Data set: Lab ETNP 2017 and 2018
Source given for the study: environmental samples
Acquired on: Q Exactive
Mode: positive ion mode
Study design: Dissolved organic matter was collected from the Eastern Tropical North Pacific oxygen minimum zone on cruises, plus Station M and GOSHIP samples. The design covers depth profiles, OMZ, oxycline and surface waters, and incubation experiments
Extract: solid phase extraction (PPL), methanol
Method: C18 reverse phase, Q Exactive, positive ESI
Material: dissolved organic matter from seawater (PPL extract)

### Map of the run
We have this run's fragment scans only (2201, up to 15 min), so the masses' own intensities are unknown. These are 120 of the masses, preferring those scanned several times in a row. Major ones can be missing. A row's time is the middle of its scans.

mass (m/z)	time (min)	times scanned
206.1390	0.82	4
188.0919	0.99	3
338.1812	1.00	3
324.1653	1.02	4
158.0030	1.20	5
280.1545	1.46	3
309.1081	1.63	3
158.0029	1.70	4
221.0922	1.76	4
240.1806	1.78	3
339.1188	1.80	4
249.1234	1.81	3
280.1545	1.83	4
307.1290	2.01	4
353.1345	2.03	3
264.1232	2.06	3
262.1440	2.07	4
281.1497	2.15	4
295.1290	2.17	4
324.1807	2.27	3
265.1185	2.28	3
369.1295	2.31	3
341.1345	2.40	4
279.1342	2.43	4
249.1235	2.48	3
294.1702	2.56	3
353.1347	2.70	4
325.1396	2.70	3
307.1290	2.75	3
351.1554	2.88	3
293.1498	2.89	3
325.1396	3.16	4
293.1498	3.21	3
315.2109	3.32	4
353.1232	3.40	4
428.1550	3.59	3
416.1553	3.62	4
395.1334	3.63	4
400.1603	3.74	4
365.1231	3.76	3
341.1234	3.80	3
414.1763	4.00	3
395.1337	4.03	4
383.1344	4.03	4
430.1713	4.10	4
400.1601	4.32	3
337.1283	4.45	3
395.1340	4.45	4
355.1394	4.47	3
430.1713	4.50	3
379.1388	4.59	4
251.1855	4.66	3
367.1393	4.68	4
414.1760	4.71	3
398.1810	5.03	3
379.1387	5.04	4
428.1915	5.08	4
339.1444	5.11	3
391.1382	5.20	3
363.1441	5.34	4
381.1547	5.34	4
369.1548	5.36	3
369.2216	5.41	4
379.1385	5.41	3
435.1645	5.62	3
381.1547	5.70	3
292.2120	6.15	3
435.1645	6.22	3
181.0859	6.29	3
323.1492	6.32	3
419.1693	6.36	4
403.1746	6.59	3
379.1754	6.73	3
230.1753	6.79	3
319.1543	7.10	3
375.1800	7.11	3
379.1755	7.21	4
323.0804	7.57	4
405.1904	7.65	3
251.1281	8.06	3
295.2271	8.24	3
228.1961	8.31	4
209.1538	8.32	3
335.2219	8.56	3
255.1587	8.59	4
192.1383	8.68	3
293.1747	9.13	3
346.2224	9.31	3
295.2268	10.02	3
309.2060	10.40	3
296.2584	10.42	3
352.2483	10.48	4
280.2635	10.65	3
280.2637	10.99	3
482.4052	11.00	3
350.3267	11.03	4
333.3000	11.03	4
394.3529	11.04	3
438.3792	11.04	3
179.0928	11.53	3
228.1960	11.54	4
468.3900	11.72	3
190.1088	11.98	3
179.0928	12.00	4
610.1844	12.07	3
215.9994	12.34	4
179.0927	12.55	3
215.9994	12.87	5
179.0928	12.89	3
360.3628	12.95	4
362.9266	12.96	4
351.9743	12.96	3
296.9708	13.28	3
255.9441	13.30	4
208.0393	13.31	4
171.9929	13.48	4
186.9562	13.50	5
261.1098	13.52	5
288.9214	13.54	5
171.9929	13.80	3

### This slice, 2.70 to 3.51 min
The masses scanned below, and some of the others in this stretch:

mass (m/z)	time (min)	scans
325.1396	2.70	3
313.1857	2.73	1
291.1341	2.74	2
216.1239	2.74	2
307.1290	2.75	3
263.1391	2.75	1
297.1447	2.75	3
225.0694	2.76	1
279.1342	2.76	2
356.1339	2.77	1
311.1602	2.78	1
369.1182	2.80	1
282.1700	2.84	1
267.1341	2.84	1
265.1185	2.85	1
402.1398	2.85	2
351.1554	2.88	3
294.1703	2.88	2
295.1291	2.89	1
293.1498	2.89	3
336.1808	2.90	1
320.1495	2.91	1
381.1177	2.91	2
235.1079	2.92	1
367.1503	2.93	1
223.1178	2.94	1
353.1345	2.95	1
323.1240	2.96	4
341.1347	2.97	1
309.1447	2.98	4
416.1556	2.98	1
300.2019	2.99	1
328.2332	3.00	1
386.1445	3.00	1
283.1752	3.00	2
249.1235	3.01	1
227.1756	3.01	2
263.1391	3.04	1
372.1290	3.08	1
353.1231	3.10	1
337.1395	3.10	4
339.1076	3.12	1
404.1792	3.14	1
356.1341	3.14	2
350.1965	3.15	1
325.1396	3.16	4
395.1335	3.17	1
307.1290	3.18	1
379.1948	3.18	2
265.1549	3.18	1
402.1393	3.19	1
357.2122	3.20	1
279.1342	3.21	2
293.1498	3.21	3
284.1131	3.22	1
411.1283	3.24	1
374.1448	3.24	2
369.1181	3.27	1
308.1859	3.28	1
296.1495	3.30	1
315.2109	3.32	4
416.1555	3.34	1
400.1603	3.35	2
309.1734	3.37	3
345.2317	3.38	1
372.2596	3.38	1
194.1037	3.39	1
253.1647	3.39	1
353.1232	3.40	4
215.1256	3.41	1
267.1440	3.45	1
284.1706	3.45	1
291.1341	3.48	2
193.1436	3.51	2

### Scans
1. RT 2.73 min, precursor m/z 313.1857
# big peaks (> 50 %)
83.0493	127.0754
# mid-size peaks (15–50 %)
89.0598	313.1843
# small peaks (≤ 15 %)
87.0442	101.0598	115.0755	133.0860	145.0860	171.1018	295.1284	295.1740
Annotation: Ion C13H29O8+, likely [M+H]+ of C13H28O8; structure open.
Structure candidates for C13H28O8 [M+H]+, most likely first:
  pentaerythritol ethoxylate (3/4 EO/OH), OCCOCC(COCCO)(COCCO)COCCO, p=16%
  OCCOCCOCC(CO)(COCCO)COCCO, p=5%
  not listed, p=79%
Annotated peaks:
  m/z 83.0493 C5H7O+
  m/z 87.0442 C4H7O2+
  m/z 89.0598 C4H9O2+
  m/z 101.0598 C5H9O2+
  m/z 115.0755 C6H11O2+
  m/z 127.0754 C7H11O2+
  m/z 133.0860 C6H13O3+
  m/z 145.0860 C7H13O3+
  m/z 171.1018 C9H15O3+
  m/z 313.1843 C13H29O8+ precursor

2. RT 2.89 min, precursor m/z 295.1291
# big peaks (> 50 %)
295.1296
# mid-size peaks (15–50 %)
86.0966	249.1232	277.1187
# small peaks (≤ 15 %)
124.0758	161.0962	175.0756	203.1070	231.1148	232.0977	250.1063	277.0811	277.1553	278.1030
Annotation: Ion formula C14H19N2O5+; adduct and structure open.
Annotated peaks:
  m/z 86.0966 C5H12N+
  m/z 124.0758 C7H10NO+
  m/z 161.0962 C11H13O+
  m/z 175.0756 C11H11O2+
  m/z 203.1070 C13H15O2+ (CH4N2O3 lost)
  m/z 232.0977 C13H14NO3+ (CH5NO2 lost)
  m/z 249.1232 C13H17N2O3+ (CH2O2 lost)
  m/z 277.1187 C14H17N2O4+ (H2O lost)
  m/z 278.1030 C14H16NO5+ (NH3 lost)
  m/z 295.1296 C14H19N2O5+ precursor

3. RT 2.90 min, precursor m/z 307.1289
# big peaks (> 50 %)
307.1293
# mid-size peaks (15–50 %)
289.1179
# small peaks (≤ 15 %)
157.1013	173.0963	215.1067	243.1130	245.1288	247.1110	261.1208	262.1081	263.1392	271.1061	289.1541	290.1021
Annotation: Ion formula C15H19N2O5+; adduct and structure open.
Annotated peaks:
  m/z 157.1013 C12H13+
  m/z 173.0963 C12H13O+
  m/z 215.1067 C14H15O2+ (CH4N2O3 lost)
  m/z 243.1130 C14H15N2O2+ (CH2O2 + H2O lost)
  m/z 245.1288 C14H17N2O2+ (CH2O3 lost)
  m/z 262.1081 C14H16NO4+ (CH3NO lost)
  m/z 263.1392 C14H19N2O3+ (CO2 lost)
  m/z 289.1179 C15H17N2O4+ (H2O lost)
  m/z 290.1021 C15H16NO5+ (NH3 lost)
  m/z 307.1293 C15H19N2O5+ precursor

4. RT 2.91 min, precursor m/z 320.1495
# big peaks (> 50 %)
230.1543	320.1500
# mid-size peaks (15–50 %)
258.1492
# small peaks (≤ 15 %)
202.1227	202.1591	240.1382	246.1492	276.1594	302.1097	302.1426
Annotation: Ion C17H22NO5+, likely [M+H]+ of C17H21NO5; structure open.
Annotated peaks:
  m/z 202.1227 C13H16NO+
  m/z 202.1591 C14H20N+
  m/z 230.1543 C15H20NO+ (C2H2O4 lost)
  m/z 240.1382 C16H18NO+ (CH4O4 lost)
  m/z 246.1492 C15H20NO2+ (C2H2O3 lost)
  m/z 258.1492 C16H20NO2+ (CH2O3 lost)
  m/z 276.1594 C16H22NO3+ (CO2 lost)
  m/z 320.1500 C17H22NO5+ precursor

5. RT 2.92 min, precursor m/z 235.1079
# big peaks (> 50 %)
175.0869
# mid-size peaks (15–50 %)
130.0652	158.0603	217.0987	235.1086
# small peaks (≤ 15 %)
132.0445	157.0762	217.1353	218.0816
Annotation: Ion C12H15N2O3+, likely [M+H]+ of C12H14N2O3; structure open.
Structure candidates for C12H14N2O3 [M+H]+, most likely first:
  COC(=O)C(N)CC1C(=O)Nc2ccccc21 (in silico), p=15%
  COC(=O)CC1c2ccccc2NC(=O)C1N, p=5%
  COC(=O)C1CC2c3ccccc3NOC2N1, p=5%
  COC(=O)C1CC2(O)c3ccccc3NC2N1, p=5%
  not listed, p=70%
Annotated peaks:
  m/z 130.0652 C9H8N+
  m/z 132.0445 C8H6NO+
  m/z 157.0762 C10H9N2+ (C2H6O3 lost)
  m/z 158.0603 C10H8NO+ (C2H7NO2 lost)
  m/z 175.0869 C10H11N2O+ (C2H4O2 lost)
  m/z 218.0816 C12H12NO3+ (NH3 lost)
  m/z 235.1086 C12H15N2O3+ precursor

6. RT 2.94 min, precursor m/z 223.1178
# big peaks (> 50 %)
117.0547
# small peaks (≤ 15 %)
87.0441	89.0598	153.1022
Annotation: Ion C9H19O6+, likely [M+H]+ of C9H18O6; structure open. Likely class: Carboxylic acids and derivatives.
Structure candidates for C9H18O6 [M+H]+, most likely first:
  methyl 2-[2-[2-(2-hydroxyethoxy)ethoxy]ethoxy]acetate, COC(=O)COCCOCCOCCO, p=22%
  2-[2-(2-hydroxyethoxy)ethoxy]ethyl 2-methoxyacetate, COCC(=O)OCCOCCOCCO, p=12%
  not listed, p=66%
Annotated peaks:
  m/z 87.0441 C4H7O2+
  m/z 89.0598 C4H9O2+
  m/z 117.0547 C5H9O3+

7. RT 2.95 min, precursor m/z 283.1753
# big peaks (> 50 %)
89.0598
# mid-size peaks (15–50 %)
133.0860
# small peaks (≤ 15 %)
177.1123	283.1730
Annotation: Hexaethylene glycol, C12H26O7, [M+H]+, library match (level 2). SMILES C(COCCOCCOCCOCCO)OCCO. Class: Organic oxygen compounds > Organooxygen compounds.
Annotated peaks:
  m/z 89.0598 C4H9O2+ (*CCOCCO)
  m/z 133.0860 C6H13O3+ (*CCOCCOCCO)
  m/z 177.1123 C8H17O4+ (*CCOCCOCCOCCO)
  m/z 283.1730 C12H27O7+ precursor

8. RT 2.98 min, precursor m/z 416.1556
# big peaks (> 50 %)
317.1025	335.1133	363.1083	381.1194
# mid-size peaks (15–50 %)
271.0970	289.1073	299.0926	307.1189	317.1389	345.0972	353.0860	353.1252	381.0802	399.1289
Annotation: Ion C18H26NO10+, likely [M+NH4]+ of C18H22O10; structure open.
Annotated peaks:
  m/z 271.0970 C16H15O4+
  m/z 289.1073 C16H17O5+
  m/z 299.0926 C17H15O5+
  m/z 317.1025 C17H17O6+
  m/z 335.1133 C17H19O7+
  m/z 345.0972 C18H17O7+
  m/z 353.0860 C16H17O9+
  m/z 363.1083 C18H19O8+ (2 H2O + NH3 lost)
  m/z 381.1194 C18H21O9+ (H2O + NH3 lost)
  m/z 399.1289 C18H23O10+ (NH3 lost)

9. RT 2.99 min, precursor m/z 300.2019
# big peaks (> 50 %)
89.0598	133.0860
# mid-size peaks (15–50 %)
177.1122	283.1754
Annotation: Elutes with scan 7, and together they fit one molecule, C12H26O7, as [M+H]+ there and [M+NH4]+ here. C12H26O7, seen as [M+NH4]+; assigned to Hexaethylene glycol, OCCOCCOCCOCCOCCOCCO. Likely class: Organooxygen compounds.
Structure candidates for C12H26O7 [M+NH4]+, most likely first:
  Hexaethylene glycol, OCCOCCOCCOCCOCCOCCO, p=95%
  not listed, p=5%
Annotated peaks:
  m/z 89.0598 C4H9O2+ (*CCOCCO)
  m/z 133.0860 C6H13O3+ (*CCOCCOCCO)
  m/z 283.1754 C12H27O7+ (NH3 lost)

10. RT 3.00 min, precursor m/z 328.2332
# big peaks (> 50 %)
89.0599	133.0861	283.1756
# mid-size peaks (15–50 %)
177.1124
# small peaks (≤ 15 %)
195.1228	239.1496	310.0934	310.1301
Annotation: Ion C14H34NO7+, likely [M+NH4]+ of C14H30O7; structure open. Likely class: Organooxygen compounds.
Annotated peaks:
  m/z 89.0599 C4H9O2+
  m/z 133.0861 C6H13O3+
  m/z 177.1124 C8H17O4+
  m/z 195.1228 C8H19O5+
  m/z 239.1496 C10H23O6+ (C4H11NO lost)
  m/z 283.1756 C12H27O7+ (C2H7N lost)

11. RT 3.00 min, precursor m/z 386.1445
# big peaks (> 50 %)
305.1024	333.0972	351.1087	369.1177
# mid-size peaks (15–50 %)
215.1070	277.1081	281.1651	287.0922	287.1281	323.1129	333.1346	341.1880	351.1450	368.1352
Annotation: Ion formula C17H24NO9+; adduct and structure open.
Annotated peaks:
  m/z 215.1070 C14H15O2+
  m/z 277.1081 C15H17O5+
  m/z 287.0922 C16H15O5+
  m/z 305.1024 C16H17O6+
  m/z 323.1129 C16H19O7+ (CH5NO2 lost)
  m/z 333.0972 C17H17O7+ (2 H2O + NH3 lost)
  m/z 351.1087 C17H19O8+ (H2O + NH3 lost)
  m/z 368.1352 C17H22NO8+ (H2O lost)
  m/z 369.1177 C17H21O9+ (NH3 lost)

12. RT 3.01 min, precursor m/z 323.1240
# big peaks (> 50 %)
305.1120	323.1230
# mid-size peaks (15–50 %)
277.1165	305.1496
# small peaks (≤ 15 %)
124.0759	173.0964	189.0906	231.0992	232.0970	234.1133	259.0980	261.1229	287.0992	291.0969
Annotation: Ion C15H19N2O6+, likely [M+H]+ of C15H18N2O6; structure open. This scan alone may not settle the call.
Annotated peaks:
  m/z 124.0759 C7H10NO+
  m/z 173.0964 C12H13O+
  m/z 189.0906 C12H13O2+
  m/z 232.0970 C13H14NO3+ (C2H5NO3 lost)
  m/z 234.1133 C13H16NO3+ (C2H3NO3 lost)
  m/z 261.1229 C14H17N2O3+ (CH2O3 lost)
  m/z 291.0969 C14H15N2O5+ (CH4O lost)
  m/z 323.1230 C15H19N2O6+ precursor

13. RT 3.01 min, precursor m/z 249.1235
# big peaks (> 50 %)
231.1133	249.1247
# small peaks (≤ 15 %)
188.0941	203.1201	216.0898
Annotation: Ion C13H17N2O3+, likely [M+H]+ of C13H16N2O3; structure open.
Structure candidates for C13H16N2O3 [M+H]+, most likely first:
  Cc1c(N)c(O)c2c(C)c3n(c2c1O)CCC3O, p=5%
  Cc1c(CO)c2c(n1C)C(=O)C=C(N(C)C)C2=O, p=5%
  CC1=C(N2CC2)C(=O)C(CCO)=C(N2CC2)C1=O, p=3%
  not listed, p=87%
Annotated peaks:
  m/z 231.1133 C13H15N2O2+ (H2O lost)
  m/z 249.1247 C13H17N2O3+ precursor

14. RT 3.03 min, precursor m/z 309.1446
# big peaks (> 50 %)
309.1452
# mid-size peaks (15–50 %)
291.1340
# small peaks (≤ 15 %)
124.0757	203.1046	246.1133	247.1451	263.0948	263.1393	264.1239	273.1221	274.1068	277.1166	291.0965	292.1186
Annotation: Ion formula C15H21N2O5+; adduct and structure open.
Annotated peaks:
  m/z 124.0757 C7H10NO+
  m/z 246.1133 C14H16NO3+ (CH5NO2 lost)
  m/z 247.1451 C14H19N2O2+ (CH2O3 lost)
  m/z 263.1393 C14H19N2O3+ (CH2O2 lost)
  m/z 264.1239 C14H18NO4+ (CH3NO lost)
  m/z 274.1068 C15H16NO4+ (H2O + NH3 lost)
  m/z 291.1340 C15H19N2O4+ (H2O lost)
  m/z 292.1186 C15H18NO5+ (NH3 lost)
  m/z 309.1452 C15H21N2O5+ precursor

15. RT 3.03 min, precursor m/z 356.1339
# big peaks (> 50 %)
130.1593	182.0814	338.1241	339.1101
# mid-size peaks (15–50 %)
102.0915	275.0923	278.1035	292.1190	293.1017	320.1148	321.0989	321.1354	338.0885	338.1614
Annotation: Neutral losses: H2O to 338.1241, CH2O2 + H2O to 292.1190. Candidate ion formulas, none certain: C16H22NO8+ 0.93. Assuming C16H22NO8+: assigned ions: 338.1241 C16H20NO7+, 293.1017 C15H17O6+, 292.1190 C15H18NO5+, 275.0923 C15H15O5+, 182.0814 C9H12NO3+, 102.0915 C5H12NO+. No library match.

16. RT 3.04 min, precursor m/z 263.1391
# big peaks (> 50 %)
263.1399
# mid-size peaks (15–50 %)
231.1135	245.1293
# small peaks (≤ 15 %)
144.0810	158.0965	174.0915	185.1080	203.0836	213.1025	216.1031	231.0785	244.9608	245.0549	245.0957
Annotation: Ion formula C14H19N2O3+; adduct and structure open.
Annotated peaks:
  m/z 144.0810 C10H10N+
  m/z 158.0965 C11H12N+
  m/z 174.0915 C11H12NO+ (C3H7NO2 lost)
  m/z 185.1080 C12H13N2+ (C2H6O3 lost)
  m/z 213.1025 C13H13N2O+
  m/z 231.1135 C13H15N2O2+ (CH4O lost)
  m/z 245.1293 C14H17N2O2+ (H2O lost)
  m/z 263.1399 C14H19N2O3+ precursor

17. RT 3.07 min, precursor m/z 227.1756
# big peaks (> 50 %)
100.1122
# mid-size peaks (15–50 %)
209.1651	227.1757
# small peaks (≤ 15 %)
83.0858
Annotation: Ion formula C12H23N2O2+; adduct and structure open.
Annotated peaks:
  m/z 83.0858 C6H11+
  m/z 100.1122 C6H14N+
  m/z 209.1651 C12H21N2O+ (H2O lost)
  m/z 227.1757 C12H23N2O2+ precursor

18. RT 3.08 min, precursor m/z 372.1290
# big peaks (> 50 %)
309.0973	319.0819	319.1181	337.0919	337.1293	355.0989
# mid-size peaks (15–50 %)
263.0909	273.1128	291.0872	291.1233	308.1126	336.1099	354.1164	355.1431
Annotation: Ion formula C16H22NO9+; adduct and structure open.
Annotated peaks:
  m/z 263.0909 C14H15O5+
  m/z 291.0872 C15H15O6+
  m/z 308.1126 C15H18NO6+ (CH2O2 + H2O lost)
  m/z 309.0973 C15H17O7+ (CH5NO2 lost)
  m/z 319.0819 C16H15O7+ (2 H2O + NH3 lost)
  m/z 337.0919 C16H17O8+ (H2O + NH3 lost)

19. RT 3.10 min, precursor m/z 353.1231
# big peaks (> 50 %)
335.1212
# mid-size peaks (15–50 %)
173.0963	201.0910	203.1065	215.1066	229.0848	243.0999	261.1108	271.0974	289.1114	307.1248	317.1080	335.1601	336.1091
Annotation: Formula: undetermined. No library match.

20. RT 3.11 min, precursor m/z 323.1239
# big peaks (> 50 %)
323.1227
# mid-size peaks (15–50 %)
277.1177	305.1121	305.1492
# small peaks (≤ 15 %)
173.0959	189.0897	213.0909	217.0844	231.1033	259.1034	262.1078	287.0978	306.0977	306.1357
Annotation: Ion C15H19N2O6+, likely [M+H]+ of C15H18N2O6; structure open.
Annotated peaks:
  m/z 173.0959 C12H13O+
  m/z 213.0909 C14H13O2+
  m/z 262.1078 C14H16NO4+ (CH3NO2 lost)
  m/z 277.1177 C14H17N2O4+ (CH2O2 lost)
  m/z 306.0977 C15H16NO6+ (NH3 lost)
  m/z 323.1227 C15H19N2O6+ precursor

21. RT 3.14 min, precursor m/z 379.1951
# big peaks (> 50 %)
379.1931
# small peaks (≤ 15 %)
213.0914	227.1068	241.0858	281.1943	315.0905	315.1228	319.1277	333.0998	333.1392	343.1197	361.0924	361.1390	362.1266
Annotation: Best ion formula, uncertain: C15H32NaO9+. Another ion of the same compound would help confirm this.

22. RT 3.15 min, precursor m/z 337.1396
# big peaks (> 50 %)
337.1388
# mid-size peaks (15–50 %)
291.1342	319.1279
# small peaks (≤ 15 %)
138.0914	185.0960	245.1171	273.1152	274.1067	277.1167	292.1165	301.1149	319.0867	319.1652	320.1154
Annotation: Best ion formula, uncertain: C16H21N2O6+.
Annotated peaks:
  m/z 138.0914 C8H12NO+
  m/z 185.0960 C13H13O+
  m/z 245.1171 C15H17O3+ (CH4N2O3 lost)
  m/z 274.1067 C15H16NO4+ (CH5NO2 lost)
  m/z 291.1342 C15H19N2O4+ (CH2O2 lost)
  m/z 337.1388 C16H21N2O6+ precursor

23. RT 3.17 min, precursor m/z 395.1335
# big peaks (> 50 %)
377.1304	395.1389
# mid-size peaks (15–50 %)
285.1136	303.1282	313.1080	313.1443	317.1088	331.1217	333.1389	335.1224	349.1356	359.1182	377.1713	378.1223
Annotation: Formula: undetermined. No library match.

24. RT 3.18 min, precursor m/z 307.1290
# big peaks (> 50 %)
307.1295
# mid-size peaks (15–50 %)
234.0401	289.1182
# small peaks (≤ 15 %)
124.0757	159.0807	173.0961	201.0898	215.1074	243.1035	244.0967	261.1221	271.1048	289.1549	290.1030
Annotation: Best ion formula, uncertain: C15H19N2O5+.
Annotated peaks:
  m/z 124.0757 C7H10NO+
  m/z 159.0807 C11H11O+
  m/z 173.0961 C12H13O+
  m/z 215.1074 C14H15O2+ (CH4N2O3 lost)
  m/z 234.0401 C11H8NO5+ (C4H11N lost)
  m/z 244.0967 C14H14NO3+ (CH5NO2 lost)
  m/z 289.1182 C15H17N2O4+ (H2O lost)
  m/z 290.1030 C15H16NO5+ (NH3 lost)
  m/z 307.1295 C15H19N2O5+ precursor

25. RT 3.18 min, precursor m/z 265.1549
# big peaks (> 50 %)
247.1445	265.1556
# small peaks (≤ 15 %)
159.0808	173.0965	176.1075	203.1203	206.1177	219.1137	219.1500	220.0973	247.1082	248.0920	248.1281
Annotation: Ion formula C14H21N2O3+; adduct and structure open.
Annotated peaks:
  m/z 159.0808 C11H11O+
  m/z 173.0965 C12H13O+ (C2H8N2O2 lost)
  m/z 176.1075 C11H14NO+ (C3H7NO2 lost)
  m/z 206.1177 C12H16NO2+ (C2H5NO lost)
  m/z 219.1137 C12H15N2O2+ (C2H6O lost)
  m/z 219.1500 C13H19N2O+ (CH2O2 lost)
  m/z 220.0973 C12H14NO3+ (C2H7N lost)
  m/z 247.1445 C14H19N2O2+ (H2O lost)
  m/z 248.1281 C14H18NO3+ (NH3 lost)
  m/z 265.1556 C14H21N2O3+ precursor

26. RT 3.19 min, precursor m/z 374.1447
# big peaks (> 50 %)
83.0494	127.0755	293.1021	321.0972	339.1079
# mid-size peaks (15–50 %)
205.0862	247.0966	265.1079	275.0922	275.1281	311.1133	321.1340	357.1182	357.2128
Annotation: Ion C16H24NO9+, likely [M+NH4]+ of C16H20O9; structure open.
Structure candidates for C16H20O9 [M+NH4]+, most likely first:
  Veranisatin B, COC(=O)C1(O)C2CC3(C(C)CCC3(O)C13COC3=O)C(O)C(=O)O2, p=10%
  not listed, p=90%
Annotated peaks:
  m/z 83.0494 C5H7O+
  m/z 127.0755 C7H11O2+
  m/z 205.0862 C12H13O3+
  m/z 247.0966 C14H15O4+
  m/z 265.1079 C14H17O5+
  m/z 275.0922 C15H15O5+
  m/z 293.1021 C15H17O6+
  m/z 311.1133 C15H19O7+ (CH5NO2 lost)
  m/z 321.0972 C16H17O7+ (2 H2O + NH3 lost)
  m/z 339.1079 C16H19O8+ (H2O + NH3 lost)
  m/z 357.1182 C16H21O9+ (NH3 lost)

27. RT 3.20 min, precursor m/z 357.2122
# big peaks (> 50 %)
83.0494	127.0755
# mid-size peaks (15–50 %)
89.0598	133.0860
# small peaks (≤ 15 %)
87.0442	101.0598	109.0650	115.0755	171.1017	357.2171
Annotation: Ion C15H33O9+, likely [M+H]+ of C15H32O9; structure open. Likely class: Organooxygen compounds.
Annotated peaks:
  m/z 83.0494 C5H7O+
  m/z 87.0442 C4H7O2+
  m/z 89.0598 C4H9O2+
  m/z 101.0598 C5H9O2+
  m/z 109.0650 C7H9O+
  m/z 115.0755 C6H11O2+
  m/z 127.0755 C7H11O2+
  m/z 133.0860 C6H13O3+
  m/z 171.1017 C9H15O3+

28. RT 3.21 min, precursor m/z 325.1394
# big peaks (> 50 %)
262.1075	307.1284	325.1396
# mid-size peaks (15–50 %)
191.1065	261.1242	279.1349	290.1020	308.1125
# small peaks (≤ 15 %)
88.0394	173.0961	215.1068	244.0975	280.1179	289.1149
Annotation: Ion formula C15H21N2O6+; adduct and structure open.
Annotated peaks:
  m/z 88.0394 C3H6NO2+
  m/z 173.0961 C12H13O+
  m/z 191.1065 C12H15O2+
  m/z 215.1068 C14H15O2+
  m/z 244.0975 C14H14NO3+
  m/z 261.1242 C14H17N2O3+ (CH2O2 + H2O lost)
  m/z 262.1075 C14H16NO4+ (CH5NO2 lost)
  m/z 279.1349 C14H19N2O4+ (CH2O2 lost)
  m/z 280.1179 C14H18NO5+ (CH3NO lost)
  m/z 290.1020 C15H16NO5+ (H2O + NH3 lost)
  m/z 307.1284 C15H19N2O5+ (H2O lost)
  m/z 308.1125 C15H18NO6+ (NH3 lost)
  m/z 325.1396 C15H21N2O6+ precursor

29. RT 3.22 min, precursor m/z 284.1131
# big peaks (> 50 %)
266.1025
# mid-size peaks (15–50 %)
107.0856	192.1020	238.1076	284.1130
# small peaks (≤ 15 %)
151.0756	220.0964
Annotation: Ion C13H18NO6+, likely [M+H]+ of C13H17NO6; structure open.
Annotated peaks:
  m/z 107.0856 C8H11+
  m/z 151.0756 C9H11O2+
  m/z 192.1020 C11H14NO2+ (C2H4O4 lost)
  m/z 220.0964 C12H14NO3+ (CH2O2 + H2O lost)
  m/z 238.1076 C12H16NO4+ (CH2O2 lost)
  m/z 266.1025 C13H16NO5+ (H2O lost)
  m/z 284.1130 C13H18NO6+ precursor

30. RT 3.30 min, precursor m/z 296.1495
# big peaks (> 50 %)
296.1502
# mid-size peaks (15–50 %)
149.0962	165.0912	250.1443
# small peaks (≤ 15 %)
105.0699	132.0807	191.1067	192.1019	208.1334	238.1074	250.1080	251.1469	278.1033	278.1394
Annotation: Ion C15H22NO5+, likely [M+H]+ of C15H21NO5; structure open.
Annotated peaks:
  m/z 105.0699 C8H9+
  m/z 132.0807 C9H10N+
  m/z 149.0962 C10H13O+
  m/z 165.0912 C10H13O2+
  m/z 191.1067 C12H15O2+
  m/z 192.1019 C11H14NO2+
  m/z 208.1334 C12H18NO2+ (C3H4O3 lost)
  m/z 238.1074 C12H16NO4+ (C3H6O lost)
  m/z 250.1080 C13H16NO4+ (C2H6O lost)
  m/z 250.1443 C14H20NO3+ (CH2O2 lost)
  m/z 278.1394 C15H20NO4+ (H2O lost)
  m/z 296.1502 C15H22NO5+ precursor

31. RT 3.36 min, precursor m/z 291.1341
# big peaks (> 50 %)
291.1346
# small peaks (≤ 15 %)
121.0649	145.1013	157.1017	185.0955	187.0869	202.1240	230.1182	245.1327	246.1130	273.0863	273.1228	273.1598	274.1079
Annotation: Ion formula C15H19N2O4+; adduct and structure open.
Annotated peaks:
  m/z 121.0649 C8H9O+
  m/z 145.1013 C11H13+
  m/z 157.1017 C12H13+
  m/z 185.0955 C13H13O+
  m/z 187.0869 C11H11N2O+
  m/z 230.1182 C14H16NO2+ (CH3NO2 lost)
  m/z 246.1130 C14H16NO3+ (CH3NO lost)
  m/z 273.1228 C15H17N2O3+ (H2O lost)
  m/z 274.1079 C15H16NO4+ (NH3 lost)
  m/z 291.1346 C15H19N2O4+ precursor

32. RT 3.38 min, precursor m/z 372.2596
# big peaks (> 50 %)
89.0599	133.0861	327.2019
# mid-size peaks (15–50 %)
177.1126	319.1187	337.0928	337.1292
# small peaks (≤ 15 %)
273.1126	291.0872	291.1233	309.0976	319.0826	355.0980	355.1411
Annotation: Ion C16H38NO8+, likely [M+NH4]+ of C16H34O8; structure open. Likely class: Organooxygen compounds.
Structure candidates for C16H34O8 [M+NH4]+, most likely first:
  CCOCCOCCOCCOCCOCCOCCOCCO, p=20%
  not listed, p=80%
Annotated peaks:
  m/z 89.0599 C4H9O2+
  m/z 133.0861 C6H13O3+
  m/z 177.1126 C8H17O4+
  m/z 327.2019 C14H31O8+ (C2H7N lost)

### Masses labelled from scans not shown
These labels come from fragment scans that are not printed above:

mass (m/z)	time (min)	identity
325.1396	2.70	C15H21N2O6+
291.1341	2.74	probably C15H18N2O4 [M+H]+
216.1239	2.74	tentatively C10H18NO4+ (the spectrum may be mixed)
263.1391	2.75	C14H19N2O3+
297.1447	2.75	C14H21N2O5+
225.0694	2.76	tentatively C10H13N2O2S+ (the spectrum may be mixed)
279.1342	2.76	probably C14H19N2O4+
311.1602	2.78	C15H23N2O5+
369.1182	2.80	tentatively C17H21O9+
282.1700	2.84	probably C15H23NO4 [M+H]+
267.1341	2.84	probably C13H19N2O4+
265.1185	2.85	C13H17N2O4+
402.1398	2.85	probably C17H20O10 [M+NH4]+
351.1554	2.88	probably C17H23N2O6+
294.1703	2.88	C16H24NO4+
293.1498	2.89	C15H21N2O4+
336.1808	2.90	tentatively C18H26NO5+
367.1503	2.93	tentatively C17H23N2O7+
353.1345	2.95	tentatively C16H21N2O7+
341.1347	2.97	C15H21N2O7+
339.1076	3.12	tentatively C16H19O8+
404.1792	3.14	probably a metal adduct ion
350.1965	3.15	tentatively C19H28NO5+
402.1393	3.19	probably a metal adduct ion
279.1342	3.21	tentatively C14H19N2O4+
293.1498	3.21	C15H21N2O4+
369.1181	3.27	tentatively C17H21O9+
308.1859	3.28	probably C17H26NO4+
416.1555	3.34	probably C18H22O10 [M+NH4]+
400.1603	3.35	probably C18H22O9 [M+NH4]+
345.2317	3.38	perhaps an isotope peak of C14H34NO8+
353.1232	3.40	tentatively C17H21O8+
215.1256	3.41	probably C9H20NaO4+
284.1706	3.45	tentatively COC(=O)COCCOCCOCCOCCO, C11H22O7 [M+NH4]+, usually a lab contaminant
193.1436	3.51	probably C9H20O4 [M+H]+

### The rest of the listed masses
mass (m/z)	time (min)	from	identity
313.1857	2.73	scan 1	probably C13H28O8 [M+H]+
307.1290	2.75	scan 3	C15H19N2O5+
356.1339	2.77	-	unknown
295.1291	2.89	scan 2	C14H19N2O5+
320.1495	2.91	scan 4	probably C17H21NO5 [M+H]+
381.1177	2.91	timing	probably [M+H-H2O]+ of the molecule that gives 416.1556 (C18H22O10)
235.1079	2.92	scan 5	probably C12H14N2O3 [M+H]+
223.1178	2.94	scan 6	probably C9H18O6 [M+H]+
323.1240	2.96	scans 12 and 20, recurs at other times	probably C15H18N2O6 [M+H]+ (perhaps background, or a peak's tail)
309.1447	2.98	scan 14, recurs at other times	C15H21N2O5+ (perhaps background, or a peak's tail)
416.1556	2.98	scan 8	probably C18H22O10 [M+NH4]+
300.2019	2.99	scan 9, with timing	probably [M+NH4]+ of the molecule that gives 283.1752 (putatively Hexaethylene glycol), usually a lab contaminant
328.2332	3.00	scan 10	probably C14H30O7 [M+NH4]+, in a PEG-type series, so probably a contaminant
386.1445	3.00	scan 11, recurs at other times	C17H24NO9+ (perhaps background, or a peak's tail)
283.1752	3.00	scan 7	putatively Hexaethylene glycol, C12H26O7 [M+H]+, usually a lab contaminant
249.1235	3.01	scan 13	probably C13H16N2O3 [M+H]+
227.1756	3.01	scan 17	C12H23N2O2+
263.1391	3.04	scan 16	C14H19N2O3+
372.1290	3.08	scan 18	C16H22NO9+
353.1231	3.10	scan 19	unknown
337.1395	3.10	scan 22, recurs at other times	tentatively C16H21N2O6+ (perhaps background, or a peak's tail)
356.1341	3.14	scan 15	unknown
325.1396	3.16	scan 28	C15H21N2O6+
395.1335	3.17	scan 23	unknown
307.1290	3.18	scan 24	tentatively C15H19N2O5+
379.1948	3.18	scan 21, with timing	probably [M+Na]+ of the molecule that gives 357.2122 (C15H32O9)
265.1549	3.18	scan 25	C14H21N2O3+
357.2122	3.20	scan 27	probably C15H32O9 [M+H]+
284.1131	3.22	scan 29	probably C13H17NO6 [M+H]+
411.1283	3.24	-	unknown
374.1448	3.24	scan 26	probably C16H20O9 [M+NH4]+
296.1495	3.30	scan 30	probably C15H21NO5 [M+H]+
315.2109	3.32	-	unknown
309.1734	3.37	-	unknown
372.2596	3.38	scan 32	probably C16H34O8 [M+NH4]+, in a PEG-type series, so probably a contaminant
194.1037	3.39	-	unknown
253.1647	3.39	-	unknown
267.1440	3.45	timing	probably [M+H]+ of the molecule that gives 284.1706 (tentatively COC(=O)COCCOCCOCCOCCO), usually a lab contaminant
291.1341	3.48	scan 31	C15H19N2O4+

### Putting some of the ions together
- At 2.98 min, 2 masses probably come from one molecule, C18H22O10: 416.1556 [M+NH4]+ and 381.1177 [M+H-H2O]+.
- At 3.00 min, 2 masses probably come from one molecule, putatively Hexaethylene glycol (C12H26O7), usually a lab contaminant: 283.1752 [M+H]+ and 300.2019 [M+NH4]+.
- At 3.20 min, 2 masses probably come from one molecule, C15H32O9: 357.2122 [M+H]+ and 379.1948 [M+Na]+.
- At 3.45 min, 2 masses probably come from one molecule, tentatively COC(=O)COCCOCCOCCOCCO (C11H22O7), usually a lab contaminant: 284.1706 [M+NH4]+ and 267.1440 [M+H]+.